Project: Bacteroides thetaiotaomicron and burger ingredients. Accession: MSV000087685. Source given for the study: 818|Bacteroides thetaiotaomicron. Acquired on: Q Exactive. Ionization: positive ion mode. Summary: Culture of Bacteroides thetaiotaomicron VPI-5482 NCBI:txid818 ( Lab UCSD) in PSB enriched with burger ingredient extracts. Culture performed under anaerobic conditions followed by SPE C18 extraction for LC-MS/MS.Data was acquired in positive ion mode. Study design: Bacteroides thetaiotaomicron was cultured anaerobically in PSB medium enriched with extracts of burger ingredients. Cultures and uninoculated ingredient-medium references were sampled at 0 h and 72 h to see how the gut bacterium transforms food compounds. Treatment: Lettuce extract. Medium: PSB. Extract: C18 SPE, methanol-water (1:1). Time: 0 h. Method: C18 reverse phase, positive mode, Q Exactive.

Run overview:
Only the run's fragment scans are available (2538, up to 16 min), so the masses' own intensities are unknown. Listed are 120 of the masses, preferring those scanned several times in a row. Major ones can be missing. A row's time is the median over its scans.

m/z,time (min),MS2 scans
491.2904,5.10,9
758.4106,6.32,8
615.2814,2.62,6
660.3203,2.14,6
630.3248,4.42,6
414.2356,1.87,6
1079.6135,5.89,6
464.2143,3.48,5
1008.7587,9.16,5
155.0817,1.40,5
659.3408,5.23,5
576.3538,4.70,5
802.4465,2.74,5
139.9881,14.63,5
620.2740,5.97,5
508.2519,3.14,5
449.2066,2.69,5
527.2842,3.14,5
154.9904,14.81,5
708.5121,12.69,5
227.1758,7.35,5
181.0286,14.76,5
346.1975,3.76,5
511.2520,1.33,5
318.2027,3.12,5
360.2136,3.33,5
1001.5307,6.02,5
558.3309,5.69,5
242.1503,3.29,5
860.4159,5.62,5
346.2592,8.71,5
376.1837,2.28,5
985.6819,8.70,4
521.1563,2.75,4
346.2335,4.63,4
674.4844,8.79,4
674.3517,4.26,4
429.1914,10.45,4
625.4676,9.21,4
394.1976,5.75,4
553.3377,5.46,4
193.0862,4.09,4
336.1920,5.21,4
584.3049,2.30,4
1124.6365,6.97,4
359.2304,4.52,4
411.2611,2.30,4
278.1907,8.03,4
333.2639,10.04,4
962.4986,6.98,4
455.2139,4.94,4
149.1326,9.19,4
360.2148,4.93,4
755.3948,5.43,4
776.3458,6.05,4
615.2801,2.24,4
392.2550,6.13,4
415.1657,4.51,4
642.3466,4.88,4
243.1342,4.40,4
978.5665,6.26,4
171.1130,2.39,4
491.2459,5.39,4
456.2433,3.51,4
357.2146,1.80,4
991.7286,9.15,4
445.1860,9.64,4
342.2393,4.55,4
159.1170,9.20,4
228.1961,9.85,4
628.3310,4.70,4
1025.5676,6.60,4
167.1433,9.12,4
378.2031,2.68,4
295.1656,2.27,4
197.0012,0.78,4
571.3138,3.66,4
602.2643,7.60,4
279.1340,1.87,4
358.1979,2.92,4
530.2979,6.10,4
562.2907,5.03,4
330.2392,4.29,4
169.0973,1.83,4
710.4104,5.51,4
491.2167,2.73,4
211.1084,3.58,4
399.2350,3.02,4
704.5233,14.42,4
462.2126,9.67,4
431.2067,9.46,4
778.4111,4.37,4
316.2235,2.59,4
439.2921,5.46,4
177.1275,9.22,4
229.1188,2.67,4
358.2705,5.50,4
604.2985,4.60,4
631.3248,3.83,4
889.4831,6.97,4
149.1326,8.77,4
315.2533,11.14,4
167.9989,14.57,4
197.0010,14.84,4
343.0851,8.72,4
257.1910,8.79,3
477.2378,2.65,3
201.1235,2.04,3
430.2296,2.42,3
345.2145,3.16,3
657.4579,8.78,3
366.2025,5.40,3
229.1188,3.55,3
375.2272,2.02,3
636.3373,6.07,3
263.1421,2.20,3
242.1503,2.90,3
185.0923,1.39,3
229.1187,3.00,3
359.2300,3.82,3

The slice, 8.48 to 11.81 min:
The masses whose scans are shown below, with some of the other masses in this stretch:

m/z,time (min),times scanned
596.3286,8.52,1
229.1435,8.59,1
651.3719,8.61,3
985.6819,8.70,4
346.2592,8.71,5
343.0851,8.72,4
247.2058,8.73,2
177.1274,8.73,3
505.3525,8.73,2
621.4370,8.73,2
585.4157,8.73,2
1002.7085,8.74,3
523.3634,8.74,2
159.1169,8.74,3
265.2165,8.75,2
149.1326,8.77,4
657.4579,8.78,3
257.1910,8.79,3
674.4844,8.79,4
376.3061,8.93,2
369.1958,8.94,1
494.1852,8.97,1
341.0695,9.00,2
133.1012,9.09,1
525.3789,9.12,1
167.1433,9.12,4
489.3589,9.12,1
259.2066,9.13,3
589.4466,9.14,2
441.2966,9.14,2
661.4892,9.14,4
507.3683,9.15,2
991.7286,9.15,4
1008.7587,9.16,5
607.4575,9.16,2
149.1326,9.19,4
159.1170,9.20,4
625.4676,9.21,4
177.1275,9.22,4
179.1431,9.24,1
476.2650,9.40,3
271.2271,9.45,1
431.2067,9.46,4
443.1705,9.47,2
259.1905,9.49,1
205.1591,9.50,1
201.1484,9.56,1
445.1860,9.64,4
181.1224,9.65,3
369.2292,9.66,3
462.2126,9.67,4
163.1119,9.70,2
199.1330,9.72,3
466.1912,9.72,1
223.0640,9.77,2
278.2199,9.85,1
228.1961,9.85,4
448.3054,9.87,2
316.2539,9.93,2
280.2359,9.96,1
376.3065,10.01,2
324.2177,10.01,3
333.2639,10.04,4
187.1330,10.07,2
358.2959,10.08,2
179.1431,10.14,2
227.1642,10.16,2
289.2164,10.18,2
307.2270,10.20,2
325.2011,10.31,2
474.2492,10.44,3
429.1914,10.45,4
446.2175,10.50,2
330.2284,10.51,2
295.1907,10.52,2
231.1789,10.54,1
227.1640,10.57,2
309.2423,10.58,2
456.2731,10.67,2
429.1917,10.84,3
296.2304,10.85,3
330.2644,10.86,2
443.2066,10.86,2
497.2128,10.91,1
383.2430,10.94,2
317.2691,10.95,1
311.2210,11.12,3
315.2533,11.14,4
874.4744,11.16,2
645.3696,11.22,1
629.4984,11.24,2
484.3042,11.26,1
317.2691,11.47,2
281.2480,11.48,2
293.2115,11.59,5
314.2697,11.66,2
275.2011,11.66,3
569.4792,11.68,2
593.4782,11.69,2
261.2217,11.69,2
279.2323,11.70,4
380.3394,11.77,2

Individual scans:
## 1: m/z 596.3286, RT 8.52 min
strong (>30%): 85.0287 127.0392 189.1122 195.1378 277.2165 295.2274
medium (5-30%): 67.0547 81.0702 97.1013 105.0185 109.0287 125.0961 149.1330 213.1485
C27H50NO13+; most likely C27H46O13 as [M+NH4]+. No structure assigned.
Assigned peaks:
  67.0547 C5H7+
  81.0702 C6H9+
  85.0287 C4H5O2+
  97.1013 C7H13+
  105.0185 C3H5O4+
  109.0287 C6H5O2+
  125.0961 C8H13O+
  127.0392 C6H7O3+
  149.1330 C11H17+
  189.1122 C9H17O4+
  195.1378 C12H19O2+
  213.1485 C12H21O3+
  277.2165 C18H29O2+
  295.2274 C18H31O3+

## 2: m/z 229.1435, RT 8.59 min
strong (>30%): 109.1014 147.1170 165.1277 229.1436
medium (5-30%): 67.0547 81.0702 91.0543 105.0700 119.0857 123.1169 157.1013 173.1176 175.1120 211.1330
C12H20O4, [M+H]+: FA 12:2;O2 or an isomer (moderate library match). Class: fatty acid.
Assigned peaks:
  67.0547 C5H7+
  81.0702 C6H9+
  91.0543 C7H7+
  105.0700 C8H9+
  109.1014 C8H13+
  119.0857 C9H11+
  123.1169 C9H15+
  147.1170 C11H15+
  157.1013 C12H13+
  165.1277 C11H17O+ loss of CH2O2 + H2O
  175.1120 C12H15O+ loss of 3 H2O
  229.1436 C12H21O4+ (precursor)

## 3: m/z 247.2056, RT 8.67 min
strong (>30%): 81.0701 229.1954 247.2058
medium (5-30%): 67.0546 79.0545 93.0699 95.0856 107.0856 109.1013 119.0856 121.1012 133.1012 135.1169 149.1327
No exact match. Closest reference: FA 18:3 ([M+H-H2O]+ 261.2213), shifted by -14.0157 (-CH2). Ion formula C17H27O+. The link is tentative.
Assigned peaks:
  67.0546 C5H7+
  79.0545 C6H7+
  81.0701 C6H9+
  93.0699 C7H9+
  95.0856 C7H11+
  107.0856 C8H11+
  109.1013 C8H13+
  119.0856 C9H11+
  121.1012 C9H13+
  133.1012 C10H13+
  135.1169 C10H15+
  149.1327 C11H17+ loss of C6H10O
  229.1954 C17H25+ loss of H2O
  247.2058 C17H27O+ (precursor)

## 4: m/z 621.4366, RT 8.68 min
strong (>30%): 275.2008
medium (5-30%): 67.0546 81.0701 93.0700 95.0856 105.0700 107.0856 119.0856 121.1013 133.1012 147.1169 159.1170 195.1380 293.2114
The ion is C36H61O8+.
Assigned peaks:
  67.0546 C5H7+
  81.0701 C6H9+
  93.0700 C7H9+
  95.0856 C7H11+
  105.0700 C8H9+
  107.0856 C8H11+
  119.0856 C9H11+
  121.1013 C9H13+
  133.1012 C10H13+
  147.1169 C11H15+
  159.1170 C12H15+
  195.1380 C12H19O2+
  275.2008 C18H27O2+
  293.2114 C18H29O3+

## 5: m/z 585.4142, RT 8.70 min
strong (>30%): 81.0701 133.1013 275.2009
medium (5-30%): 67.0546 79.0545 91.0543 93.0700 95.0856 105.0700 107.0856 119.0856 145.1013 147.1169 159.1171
The ion is C36H57O6+.
Assigned peaks:
  67.0546 C5H7+
  79.0545 C6H7+
  81.0701 C6H9+
  91.0543 C7H7+
  93.0700 C7H9+
  95.0856 C7H11+
  105.0700 C8H9+
  107.0856 C8H11+
  119.0856 C9H11+
  133.1013 C10H13+
  145.1013 C11H13+
  147.1169 C11H15+
  159.1171 C12H15+
  275.2009 C18H27O2+

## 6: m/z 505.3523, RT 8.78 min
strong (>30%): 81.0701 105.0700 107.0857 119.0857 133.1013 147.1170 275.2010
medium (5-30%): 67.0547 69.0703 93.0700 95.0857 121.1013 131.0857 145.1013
The ion is C30H49O6+.
Assigned peaks:
  67.0547 C5H7+
  69.0703 C5H9+
  81.0701 C6H9+
  93.0700 C7H9+
  95.0857 C7H11+
  105.0700 C8H9+
  107.0857 C8H11+
  119.0857 C9H11+
  121.1013 C9H13+
  131.0857 C10H11+
  133.1013 C10H13+
  145.1013 C11H13+
  147.1170 C11H15+
  275.2010 C18H27O2+

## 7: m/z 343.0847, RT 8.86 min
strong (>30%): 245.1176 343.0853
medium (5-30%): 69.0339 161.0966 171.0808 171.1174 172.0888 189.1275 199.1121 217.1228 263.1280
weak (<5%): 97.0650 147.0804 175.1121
C15H19O7S+; most likely C15H18O7S as [M+H]+. No structure assigned.
Chance of each structure for C15H18O7S [M+H]+:
  8-deacetylmatricarin-8-sulfate, CC1=CC(=O)C2=C(C)CC(OS(=O)(=O)O)C3C(C)C(=O)OC3C12: 0.14
  something else: 0.86
Assigned peaks:
  69.0339 C4H5O+
  97.0650 C6H9O+
  147.0804 C10H11O+
  161.0966 C11H13O+
  171.0808 C12H11O+
  171.1174 C13H15+
  189.1275 C13H17O+
  199.1121 C14H15O+
  217.1228 C14H17O2+
  245.1176 C15H17O3+ loss of H2O4S
  263.1280 C15H19O4+ loss of SO3
  343.0853 C15H19O7S+ (precursor)

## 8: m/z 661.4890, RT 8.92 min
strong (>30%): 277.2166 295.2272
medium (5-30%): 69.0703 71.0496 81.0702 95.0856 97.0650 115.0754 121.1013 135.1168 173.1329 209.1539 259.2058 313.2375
Best ion formula, uncertain: C36H69O10+.
Assigned peaks:
  69.0703 C5H9+
  71.0496 C4H7O+
  81.0702 C6H9+
  95.0856 C7H11+
  97.0650 C6H9O+
  115.0754 C6H11O2+
  121.1013 C9H13+
  135.1168 C10H15+
  173.1329 C13H17+
  209.1539 C13H21O2+
  259.2058 C18H27O+
  277.2166 C18H29O2+
  295.2272 C18H31O3+
  313.2375 C18H33O4+

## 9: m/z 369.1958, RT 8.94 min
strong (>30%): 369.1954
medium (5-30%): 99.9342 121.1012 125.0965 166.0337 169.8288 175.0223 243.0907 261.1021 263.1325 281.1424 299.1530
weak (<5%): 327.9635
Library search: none. Formula: undetermined. Low-mass fragments fit 125.0965 C8H13O+, 121.1012 C9H13+.

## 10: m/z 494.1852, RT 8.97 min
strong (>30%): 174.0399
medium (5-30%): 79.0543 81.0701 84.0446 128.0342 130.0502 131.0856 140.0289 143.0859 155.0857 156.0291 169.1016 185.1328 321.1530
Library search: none. Tentative formulas, best first: C24H32NO8S+ 0.77. Assuming C24H32NO8S+: peaks explained: 321.1530 C18H25O3S+, 185.1328 C14H17+, 174.0399 C6H8NO5+, 169.1016 C13H13+, 156.0291 C6H6NO4+, 155.0857 C12H11+, 143.0859 C11H11+, 131.0856 C10H11+, 81.0701 C6H9+, 79.0543 C6H7+.

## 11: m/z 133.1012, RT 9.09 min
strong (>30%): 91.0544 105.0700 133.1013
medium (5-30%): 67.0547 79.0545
The ion is C10H13+.
Assigned peaks:
  67.0547 C5H7+ loss of C5H6
  79.0545 C6H7+ loss of C4H6
  91.0544 C7H7+ loss of C3H6
  105.0700 C8H9+ loss of C2H4
  133.1013 C10H13+ (precursor)

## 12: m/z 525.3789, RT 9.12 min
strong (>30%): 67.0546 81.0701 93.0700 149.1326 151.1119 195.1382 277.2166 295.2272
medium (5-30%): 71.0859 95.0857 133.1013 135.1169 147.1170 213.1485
The ion is C30H53O7+. Another ion of the same compound would help confirm this.
Assigned peaks:
  67.0546 C5H7+
  71.0859 C5H11+
  81.0701 C6H9+
  93.0700 C7H9+
  95.0857 C7H11+
  133.1013 C10H13+
  135.1169 C10H15+
  147.1170 C11H15+
  149.1326 C11H17+
  151.1119 C10H15O+
  195.1382 C12H19O2+
  213.1485 C12H21O3+
  277.2166 C18H29O2+
  295.2272 C18H31O3+

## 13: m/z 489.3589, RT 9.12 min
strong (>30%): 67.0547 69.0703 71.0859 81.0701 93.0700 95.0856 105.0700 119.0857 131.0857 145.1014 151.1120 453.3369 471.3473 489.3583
The ion is C30H49O5+.
Assigned peaks:
  67.0547 C5H7+
  69.0703 C5H9+
  71.0859 C5H11+
  81.0701 C6H9+
  93.0700 C7H9+
  95.0856 C7H11+
  105.0700 C8H9+
  119.0857 C9H11+
  131.0857 C10H11+
  145.1014 C11H13+
  151.1120 C10H15O+
  453.3369 C30H45O3+ loss of 2 H2O
  471.3473 C30H47O4+ loss of H2O
  489.3583 C30H49O5+ (precursor)

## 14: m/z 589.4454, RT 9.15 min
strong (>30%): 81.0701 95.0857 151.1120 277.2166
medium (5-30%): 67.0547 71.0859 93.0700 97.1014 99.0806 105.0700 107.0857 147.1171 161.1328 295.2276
The ion is C36H61O6+.
Assigned peaks:
  67.0547 C5H7+
  71.0859 C5H11+
  81.0701 C6H9+
  93.0700 C7H9+
  95.0857 C7H11+
  97.1014 C7H13+
  99.0806 C6H11O+
  105.0700 C8H9+
  107.0857 C8H11+
  147.1171 C11H15+
  151.1120 C10H15O+
  161.1328 C12H17+
  277.2166 C18H29O2+
  295.2276 C18H31O3+

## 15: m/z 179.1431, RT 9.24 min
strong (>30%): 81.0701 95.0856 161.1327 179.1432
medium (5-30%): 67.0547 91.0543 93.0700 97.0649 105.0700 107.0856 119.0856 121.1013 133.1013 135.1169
The ion is C12H19O+.
Assigned peaks:
  67.0547 C5H7+
  81.0701 C6H9+ loss of C6H10O
  91.0543 C7H7+ loss of C5H12O
  93.0700 C7H9+ loss of C5H10O
  95.0856 C7H11+ loss of C5H8O
  97.0649 C6H9O+ loss of C6H10
  105.0700 C8H9+ loss of C4H10O
  107.0856 C8H11+ loss of C4H8O
  119.0856 C9H11+ loss of C3H8O
  121.1013 C9H13+ loss of C3H6O
  133.1013 C10H13+ loss of C2H6O
  135.1169 C10H15+ loss of C2H4O
  161.1327 C12H17+ loss of H2O
  179.1432 C12H19O+ (precursor)

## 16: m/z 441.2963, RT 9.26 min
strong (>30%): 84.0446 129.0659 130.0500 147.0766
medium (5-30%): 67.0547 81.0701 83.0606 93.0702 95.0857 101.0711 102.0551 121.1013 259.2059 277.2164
C23H41N2O6+; most likely C23H40N2O6 as [M+H]+. No structure assigned. Likely class: Carboxylic acids and derivatives.
Assigned peaks:
  67.0547 C5H7+
  81.0701 C6H9+
  83.0606 C4H7N2+
  84.0446 C4H6NO+
  93.0702 C7H9+
  95.0857 C7H11+
  101.0711 C4H9N2O+
  102.0551 C4H8NO2+
  121.1013 C9H13+
  129.0659 C5H9N2O2+
  130.0500 C5H8NO3+
  147.0766 C5H11N2O3+
  259.2059 C18H27O+
  277.2164 C18H29O2+

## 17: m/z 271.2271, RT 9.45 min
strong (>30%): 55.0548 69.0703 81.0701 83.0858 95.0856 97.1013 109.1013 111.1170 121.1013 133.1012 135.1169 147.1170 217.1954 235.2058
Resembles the [M+H]+ spectrum of Nephrosteranic acid (CCCCCCCCCCCC1OC(=O)C(C)C1C(=O)O, m/z 299.2217); the precursor differs by -CO. So [M+H]+ of C16H30O3. The formula is firmer than the structure.
Assigned peaks:
  55.0548 C4H7+
  69.0703 C5H9+
  81.0701 C6H9+
  83.0858 C6H11+
  95.0856 C7H11+
  97.1013 C7H13+
  109.1013 C8H13+
  121.1013 C9H13+
  133.1012 C10H13+
  135.1169 C10H15+
  147.1170 C11H15+
  217.1954 C16H25+ loss of 3 H2O
  235.2058 C16H27O+ loss of 2 H2O

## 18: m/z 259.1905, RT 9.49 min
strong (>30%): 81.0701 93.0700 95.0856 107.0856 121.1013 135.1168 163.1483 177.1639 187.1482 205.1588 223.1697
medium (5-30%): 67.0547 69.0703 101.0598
C14H27O4+; most likely C14H26O4 as [M+H]+. No structure assigned.
Assigned peaks:
  67.0547 C5H7+
  69.0703 C5H9+
  81.0701 C6H9+
  93.0700 C7H9+
  95.0856 C7H11+
  101.0598 C5H9O2+
  107.0856 C8H11+
  121.1013 C9H13+
  135.1168 C10H15+
  163.1483 C12H19+
  177.1639 C13H21+
  187.1482 C14H19+
  205.1588 C14H21O+ loss of 3 H2O
  223.1697 C14H23O2+ loss of 2 H2O

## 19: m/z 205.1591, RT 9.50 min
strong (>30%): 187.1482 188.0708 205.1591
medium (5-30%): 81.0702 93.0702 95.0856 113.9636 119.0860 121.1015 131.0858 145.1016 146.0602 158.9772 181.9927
The ion is C14H21O+.
Assigned peaks:
  81.0702 C6H9+
  93.0702 C7H9+
  95.0856 C7H11+
  119.0860 C9H11+ loss of C5H10O
  121.1015 C9H13+ loss of C5H8O
  131.0858 C10H11+ loss of C4H10O
  145.1016 C11H13+ loss of C3H8O
  187.1482 C14H19+ loss of H2O
  205.1591 C14H21O+ (precursor)

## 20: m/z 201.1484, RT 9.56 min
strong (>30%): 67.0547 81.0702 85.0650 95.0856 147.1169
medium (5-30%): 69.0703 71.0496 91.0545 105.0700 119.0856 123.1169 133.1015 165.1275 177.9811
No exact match. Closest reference: 3-Hydroxydecanoic acid, CCCCCCCC(O)CC(=O)O ([M+H]+ 189.1485), shifted by +12.0000 (+C). Likely C11H20O3, observed as [M+H]+. The link is tentative.
Assigned peaks:
  67.0547 C5H7+
  69.0703 C5H9+
  71.0496 C4H7O+
  81.0702 C6H9+
  85.0650 C5H9O+
  91.0545 C7H7+
  95.0856 C7H11+
  105.0700 C8H9+
  119.0856 C9H11+
  123.1169 C9H15+ loss of C2H6O3
  147.1169 C11H15+ loss of 3 H2O
  165.1275 C11H17O+ loss of 2 H2O

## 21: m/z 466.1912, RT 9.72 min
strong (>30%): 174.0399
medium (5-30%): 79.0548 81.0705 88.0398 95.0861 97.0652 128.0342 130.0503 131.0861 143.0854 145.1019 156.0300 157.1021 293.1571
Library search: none. Formula: undetermined. Low-mass fragments fit 174.0399 C6H8NO5+, 145.1019 C11H13+, 143.0854 C11H11+, 131.0861 C10H11+, 130.0503 C5H8NO3+, 128.0342 C5H6NO3+, 97.0652 C6H9O+, 95.0861 C7H11+, 88.0398 C3H6NO2+, 81.0705 C6H9+, 79.0548 C6H7+.

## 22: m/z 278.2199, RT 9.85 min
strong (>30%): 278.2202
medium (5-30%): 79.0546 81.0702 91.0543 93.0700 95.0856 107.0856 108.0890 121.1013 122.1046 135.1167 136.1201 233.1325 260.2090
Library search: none. Formula: undetermined. Precursor loses H2O to 260.2090. Low-mass fragments fit 95.0856 C7H11+, 81.0702 C6H9+.

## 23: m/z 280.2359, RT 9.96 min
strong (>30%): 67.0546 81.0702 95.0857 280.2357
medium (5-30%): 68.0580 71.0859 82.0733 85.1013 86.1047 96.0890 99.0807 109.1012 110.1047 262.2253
The ion is C18H31O2+. Likely class: Fatty Acyls. The selected precursor is its M+1 isotope peak.

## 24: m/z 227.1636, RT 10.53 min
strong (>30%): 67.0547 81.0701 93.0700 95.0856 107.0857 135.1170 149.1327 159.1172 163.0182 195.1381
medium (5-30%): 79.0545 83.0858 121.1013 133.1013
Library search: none. Formula: undetermined. Precursor loses CH4O to 195.1381. Low-mass fragments fit 149.1327 C11H17+, 135.1170 C10H15+, 121.1013 C9H13+, 107.0857 C8H11+, 95.0856 C7H11+, 93.0700 C7H9+, 83.0858 C6H11+, 81.0701 C6H9+, 79.0545 C6H7+, 67.0547 C5H7+.

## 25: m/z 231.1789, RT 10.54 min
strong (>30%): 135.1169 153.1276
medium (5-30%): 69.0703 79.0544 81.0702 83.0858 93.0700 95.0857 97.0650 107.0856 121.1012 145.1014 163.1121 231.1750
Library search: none. Tentative formulas, best first: C13H27OS+ 0.31. Low-mass fragments fit 83.0858 C6H11+, 69.0703 C5H9+.

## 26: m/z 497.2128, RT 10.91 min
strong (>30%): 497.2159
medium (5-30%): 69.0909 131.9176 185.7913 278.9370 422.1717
Best ion formula, uncertain: C26H34NaO8+. Another ion of the same compound would help confirm this.

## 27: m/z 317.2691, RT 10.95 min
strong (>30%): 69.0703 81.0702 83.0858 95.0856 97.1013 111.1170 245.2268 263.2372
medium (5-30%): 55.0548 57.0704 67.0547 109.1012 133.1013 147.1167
[M+H]+ of C18H36O4; probably 9,10-Dihydroxystearic acid, CCCCCCCCC(O)C(O)CCCCCCCC(=O)O or a near isomer. Likely class: Fatty Acyls.
Assigned peaks:
  55.0548 C4H7+
  57.0704 C4H9+
  67.0547 C5H7+
  69.0703 C5H9+
  81.0702 C6H9+
  83.0858 C6H11+
  95.0856 C7H11+
  97.1013 C7H13+
  109.1012 C8H13+
  111.1170 C8H15+
  133.1013 C10H13+
  147.1167 C11H15+
  245.2268 C18H29+
  263.2372 C18H31O+ loss of 3 H2O

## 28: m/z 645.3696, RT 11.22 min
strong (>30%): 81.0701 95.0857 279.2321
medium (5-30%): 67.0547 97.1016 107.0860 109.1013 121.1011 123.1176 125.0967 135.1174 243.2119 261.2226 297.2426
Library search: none. Tentative formulas, best first: C29H57O15+ 0.87. The first would be C29H56O15 as [M+H]+. Assuming C29H57O15+: fragment formulas: 297.2426 C18H33O3+, 279.2321 C18H31O2+, 261.2226 C18H29O+, 243.2119 C18H27+, 135.1174 C10H15+, 125.0967 C8H13O+, 123.1176 C9H15+, 121.1011 C9H13+, 109.1013 C8H13+, 107.0860 C8H11+, 97.1016 C7H13+, 95.0857 C7H11+, 81.0701 C6H9+, 67.0547 C5H7+.

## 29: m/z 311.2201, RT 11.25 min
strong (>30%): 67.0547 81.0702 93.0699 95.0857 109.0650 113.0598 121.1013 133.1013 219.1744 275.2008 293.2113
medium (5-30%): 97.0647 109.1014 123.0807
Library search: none. Formula: undetermined. Low-mass fragments fit 133.1013 C10H13+, 123.0807 C8H11O+, 121.1013 C9H13+, 113.0598 C6H9O2+, 109.1014 C8H13+, 109.0650 C7H9O+, 97.0647 C6H9O+, 95.0857 C7H11+, 93.0699 C7H9+, 81.0702 C6H9+, 67.0547 C5H7+.

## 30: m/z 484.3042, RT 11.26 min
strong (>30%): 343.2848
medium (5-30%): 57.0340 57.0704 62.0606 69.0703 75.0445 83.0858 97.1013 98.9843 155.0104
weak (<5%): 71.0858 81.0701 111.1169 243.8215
Tentatively the lipid LPE 17:0;O (C22H46NO8P, [M+H]+).
Assigned peaks:
  57.0340 C3H5O+
  57.0704 C4H9+
  62.0606 C2H8NO+
  69.0703 C5H9+
  71.0858 C5H11+
  75.0445 C3H7O2+
  83.0858 C6H11+
  97.1013 C7H13+
  98.9843 H4O4P+
  111.1169 C8H15+
  155.0104 C3H8O5P+
  343.2848 C20H39O4+

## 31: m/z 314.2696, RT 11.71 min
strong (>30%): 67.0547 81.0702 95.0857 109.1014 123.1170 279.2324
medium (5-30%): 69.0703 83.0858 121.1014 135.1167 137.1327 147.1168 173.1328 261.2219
Tentatively the lipid FA 18:2;O (C18H32O3, [M+NH4]+).
Assigned peaks:
  67.0547 C5H7+
  69.0703 C5H9+
  81.0702 C6H9+
  83.0858 C6H11+
  95.0857 C7H11+
  109.1014 C8H13+
  121.1014 C9H13+
  123.1170 C9H15+
  135.1167 C10H15+
  137.1327 C10H17+
  147.1168 C11H15+
  261.2219 C18H29O+ loss of 2 H2O + NH3
  279.2324 C18H31O2+ loss of H2O + NH3

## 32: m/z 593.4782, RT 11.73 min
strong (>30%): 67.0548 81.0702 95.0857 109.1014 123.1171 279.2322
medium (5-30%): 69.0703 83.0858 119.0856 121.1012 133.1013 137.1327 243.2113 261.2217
Comes out with scan 31, and together they fit one molecule, C18H32O3, as [M+NH4]+ there and [2M+H]+ here. That would make the ion C36H65O6+.
Assigned peaks:
  67.0548 C5H7+
  69.0703 C5H9+
  81.0702 C6H9+
  83.0858 C6H11+
  95.0857 C7H11+
  109.1014 C8H13+
  119.0856 C9H11+
  121.1012 C9H13+
  123.1171 C9H15+
  133.1013 C10H13+
  137.1327 C10H17+
  243.2113 C18H27+
  261.2217 C18H29O+
  279.2322 C18H31O2+

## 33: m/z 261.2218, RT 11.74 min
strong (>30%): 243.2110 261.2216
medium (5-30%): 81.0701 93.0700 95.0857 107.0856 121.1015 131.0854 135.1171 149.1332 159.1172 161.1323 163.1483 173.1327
Appears at about the same time as scan 31, and together they fit one molecule, C18H32O3, as [M+NH4]+ there and [M+H-2H2O]+ here. From this scan alone: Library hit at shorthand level: FA 18:3 | C18H30O2 | [M+H-H2O]+. Belongs to fatty acid.
Assigned peaks:
  81.0701 C6H9+
  93.0700 C7H9+
  95.0857 C7H11+
  107.0856 C8H11+
  121.1015 C9H13+
  131.0854 C10H11+
  135.1171 C10H15+
  149.1332 C11H17+
  159.1172 C12H15+
  161.1323 C12H17+
  163.1483 C12H19+ loss of C6H10O
  173.1327 C13H17+ loss of C5H12O
  243.2110 C18H27+ loss of H2O
  261.2216 C18H29O+ (precursor)

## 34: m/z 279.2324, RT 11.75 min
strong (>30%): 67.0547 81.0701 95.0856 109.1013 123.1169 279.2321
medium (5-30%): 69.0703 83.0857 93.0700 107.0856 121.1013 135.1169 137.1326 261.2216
The ion is C18H31O2+. Likely class: Fatty Acyls.
Assigned peaks:
  67.0547 C5H7+
  69.0703 C5H9+
  81.0701 C6H9+
  83.0857 C6H11+
  93.0700 C7H9+
  95.0856 C7H11+
  107.0856 C8H11+
  109.1013 C8H13+
  121.1013 C9H13+
  123.1169 C9H15+
  135.1169 C10H15+
  137.1326 C10H17+
  261.2216 C18H29O+ loss of H2O
  279.2321 C18H31O2+ (precursor)

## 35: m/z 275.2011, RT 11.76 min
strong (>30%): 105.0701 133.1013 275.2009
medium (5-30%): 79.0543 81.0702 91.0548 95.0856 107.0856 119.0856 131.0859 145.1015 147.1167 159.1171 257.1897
The ion is C18H27O2+. Likely class: Fatty Acyls.
Assigned peaks:
  79.0543 C6H7+
  81.0702 C6H9+
  91.0548 C7H7+
  95.0856 C7H11+
  105.0701 C8H9+
  107.0856 C8H11+
  119.0856 C9H11+
  131.0859 C10H11+
  133.1013 C10H13+
  145.1015 C11H13+
  147.1167 C11H15+
  159.1171 C12H15+
  257.1897 C18H25O+ loss of H2O
  275.2009 C18H27O2+ (precursor)

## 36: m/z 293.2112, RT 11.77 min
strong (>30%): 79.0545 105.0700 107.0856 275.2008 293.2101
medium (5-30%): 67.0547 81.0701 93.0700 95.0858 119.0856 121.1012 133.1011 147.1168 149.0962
The ion is C18H29O3+. Likely class: Fatty Acyls.
Assigned peaks:
  67.0547 C5H7+
  79.0545 C6H7+
  81.0701 C6H9+
  93.0700 C7H9+
  95.0858 C7H11+
  105.0700 C8H9+
  107.0856 C8H11+
  119.0856 C9H11+
  121.1012 C9H13+
  133.1011 C10H13+
  147.1168 C11H15+
  149.0962 C10H13O+
  275.2008 C18H27O2+ loss of H2O
  293.2101 C18H29O3+ (precursor)

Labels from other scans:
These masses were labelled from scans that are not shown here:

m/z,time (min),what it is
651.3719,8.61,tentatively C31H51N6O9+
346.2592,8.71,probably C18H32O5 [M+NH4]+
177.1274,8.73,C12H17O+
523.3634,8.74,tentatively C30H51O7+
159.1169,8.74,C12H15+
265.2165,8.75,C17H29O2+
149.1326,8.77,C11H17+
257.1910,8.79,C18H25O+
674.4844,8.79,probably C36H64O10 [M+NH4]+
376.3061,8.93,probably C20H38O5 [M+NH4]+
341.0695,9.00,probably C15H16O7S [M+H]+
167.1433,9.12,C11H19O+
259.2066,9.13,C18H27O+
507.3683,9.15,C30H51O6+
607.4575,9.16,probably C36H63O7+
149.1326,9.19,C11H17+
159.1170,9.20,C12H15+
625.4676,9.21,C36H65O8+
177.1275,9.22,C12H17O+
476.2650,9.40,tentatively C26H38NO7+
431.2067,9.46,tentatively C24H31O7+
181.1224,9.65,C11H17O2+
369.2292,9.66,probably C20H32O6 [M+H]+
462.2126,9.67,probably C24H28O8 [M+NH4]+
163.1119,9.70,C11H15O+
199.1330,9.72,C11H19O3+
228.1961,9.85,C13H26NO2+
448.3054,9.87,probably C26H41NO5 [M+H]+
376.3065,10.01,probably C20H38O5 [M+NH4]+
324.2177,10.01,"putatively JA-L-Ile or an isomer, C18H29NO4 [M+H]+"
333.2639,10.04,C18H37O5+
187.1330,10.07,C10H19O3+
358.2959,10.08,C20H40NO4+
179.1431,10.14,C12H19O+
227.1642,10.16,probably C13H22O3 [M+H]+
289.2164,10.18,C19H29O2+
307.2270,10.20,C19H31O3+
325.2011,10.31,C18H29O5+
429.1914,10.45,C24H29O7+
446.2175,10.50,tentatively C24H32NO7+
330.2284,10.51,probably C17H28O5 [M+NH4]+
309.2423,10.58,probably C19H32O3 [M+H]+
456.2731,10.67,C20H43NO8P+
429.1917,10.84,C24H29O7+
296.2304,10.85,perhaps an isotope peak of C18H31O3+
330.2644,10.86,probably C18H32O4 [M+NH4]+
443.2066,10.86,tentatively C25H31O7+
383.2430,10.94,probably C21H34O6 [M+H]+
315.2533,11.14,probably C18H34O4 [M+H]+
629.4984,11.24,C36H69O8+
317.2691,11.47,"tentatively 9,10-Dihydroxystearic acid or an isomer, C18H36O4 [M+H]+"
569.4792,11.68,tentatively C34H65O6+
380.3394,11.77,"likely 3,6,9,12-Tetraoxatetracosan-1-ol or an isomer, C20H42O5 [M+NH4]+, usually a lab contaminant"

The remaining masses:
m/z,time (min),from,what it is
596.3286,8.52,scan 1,probably C27H46O13 [M+NH4]+
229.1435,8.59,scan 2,"tentatively FA 12:2;O2 or an isomer, C12H20O4 [M+H]+"
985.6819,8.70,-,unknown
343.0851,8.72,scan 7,probably C15H18O7S [M+H]+
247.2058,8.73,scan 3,C17H27O+
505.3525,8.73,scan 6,C30H49O6+
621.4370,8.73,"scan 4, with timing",probably [M+H-2H2O]+ of the molecule that gives 674.4844 (C36H64O10)
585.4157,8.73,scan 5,C36H57O6+
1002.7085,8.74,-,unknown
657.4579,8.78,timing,probably [2M+H]+ of the molecule that gives 346.2592 (C18H32O5)
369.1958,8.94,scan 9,unknown
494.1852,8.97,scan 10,unknown
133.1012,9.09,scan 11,C10H13+
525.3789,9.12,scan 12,probably C30H53O7+
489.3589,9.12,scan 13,C30H49O5+
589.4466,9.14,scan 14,C36H61O6+
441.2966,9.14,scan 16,probably C23H40N2O6 [M+H]+
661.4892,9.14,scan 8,tentatively C36H69O10+
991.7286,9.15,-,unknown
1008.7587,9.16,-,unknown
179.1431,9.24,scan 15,C12H19O+
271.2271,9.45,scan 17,probably C16H30O3 [M+H]+
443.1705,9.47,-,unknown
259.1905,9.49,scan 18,probably C14H26O4 [M+H]+
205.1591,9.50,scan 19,C14H21O+
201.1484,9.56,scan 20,probably C11H20O3 [M+H]+
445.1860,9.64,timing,probably [M+H]+ of the molecule that gives 462.2126 (C24H28O8)
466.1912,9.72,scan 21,unknown
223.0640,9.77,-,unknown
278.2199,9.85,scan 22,unknown
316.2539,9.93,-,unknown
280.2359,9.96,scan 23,perhaps an isotope peak of C18H31O2+
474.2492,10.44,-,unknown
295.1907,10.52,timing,probably [M+H-H2O]+ of the molecule that gives 330.2284 (C17H28O5)
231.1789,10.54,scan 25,unknown
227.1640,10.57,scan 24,unknown
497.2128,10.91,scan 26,tentatively C26H34NaO8+
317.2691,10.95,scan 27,"likely 9,10-Dihydroxystearic acid or an isomer, C18H36O4 [M+H]+"
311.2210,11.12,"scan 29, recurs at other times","unknown (perhaps background, or a peak's tail)"
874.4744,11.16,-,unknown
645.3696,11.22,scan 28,unknown
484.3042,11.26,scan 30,"tentatively LPE 17:0;O, C22H46NO8P [M+H]+"
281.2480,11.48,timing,"probably [M+H-2H2O]+ of the molecule that gives 317.2691 (tentatively 9,10-Dihydroxystearic acid or an isomer)"
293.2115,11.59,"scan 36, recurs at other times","C18H29O3+ (perhaps background, or a peak's tail)"
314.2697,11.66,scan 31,"tentatively FA 18:2;O, C18H32O3 [M+NH4]+"
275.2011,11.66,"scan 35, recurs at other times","C18H27O2+ (perhaps background, or a peak's tail)"
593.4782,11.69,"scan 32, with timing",probably [2M+H]+ of the molecule that gives 314.2697 (tentatively FA 18:2;O)
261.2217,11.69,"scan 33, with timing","putatively FA 18:3, C18H30O2 [M+H-H2O]+, though it may just be [M+H-2H2O]+ of the molecule that gives 314.2697 (tentatively FA 18:2;O)"
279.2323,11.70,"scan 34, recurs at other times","C18H31O2+ (perhaps background, or a peak's tail)"

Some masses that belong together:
- At 8.71 min, 2 masses probably come from one molecule, C18H32O5: 346.2592 [M+NH4]+ and 657.4579 [2M+H]+.
- At 8.79 min, 2 masses probably come from one molecule, C36H64O10: 674.4844 [M+NH4]+ and 621.4370 [M+H-2H2O]+.
- At 9.67 min, 2 masses probably come from one molecule, C24H28O8: 462.2126 [M+NH4]+ and 445.1860 [M+H]+.
- At 10.51 min, 2 masses probably come from one molecule, C17H28O5: 330.2284 [M+NH4]+ and 295.1907 [M+H-H2O]+.
- At 11.47 min, 2 masses probably come from one molecule, tentatively 9,10-Dihydroxystearic acid or an isomer (C18H36O4): 317.2691 [M+H]+ and 281.2480 [M+H-2H2O]+.
- At 11.66 min, 2 masses probably come from one molecule, tentatively FA 18:2;O (C18H32O3): 314.2697 [M+NH4]+ and 593.4782 [2M+H]+.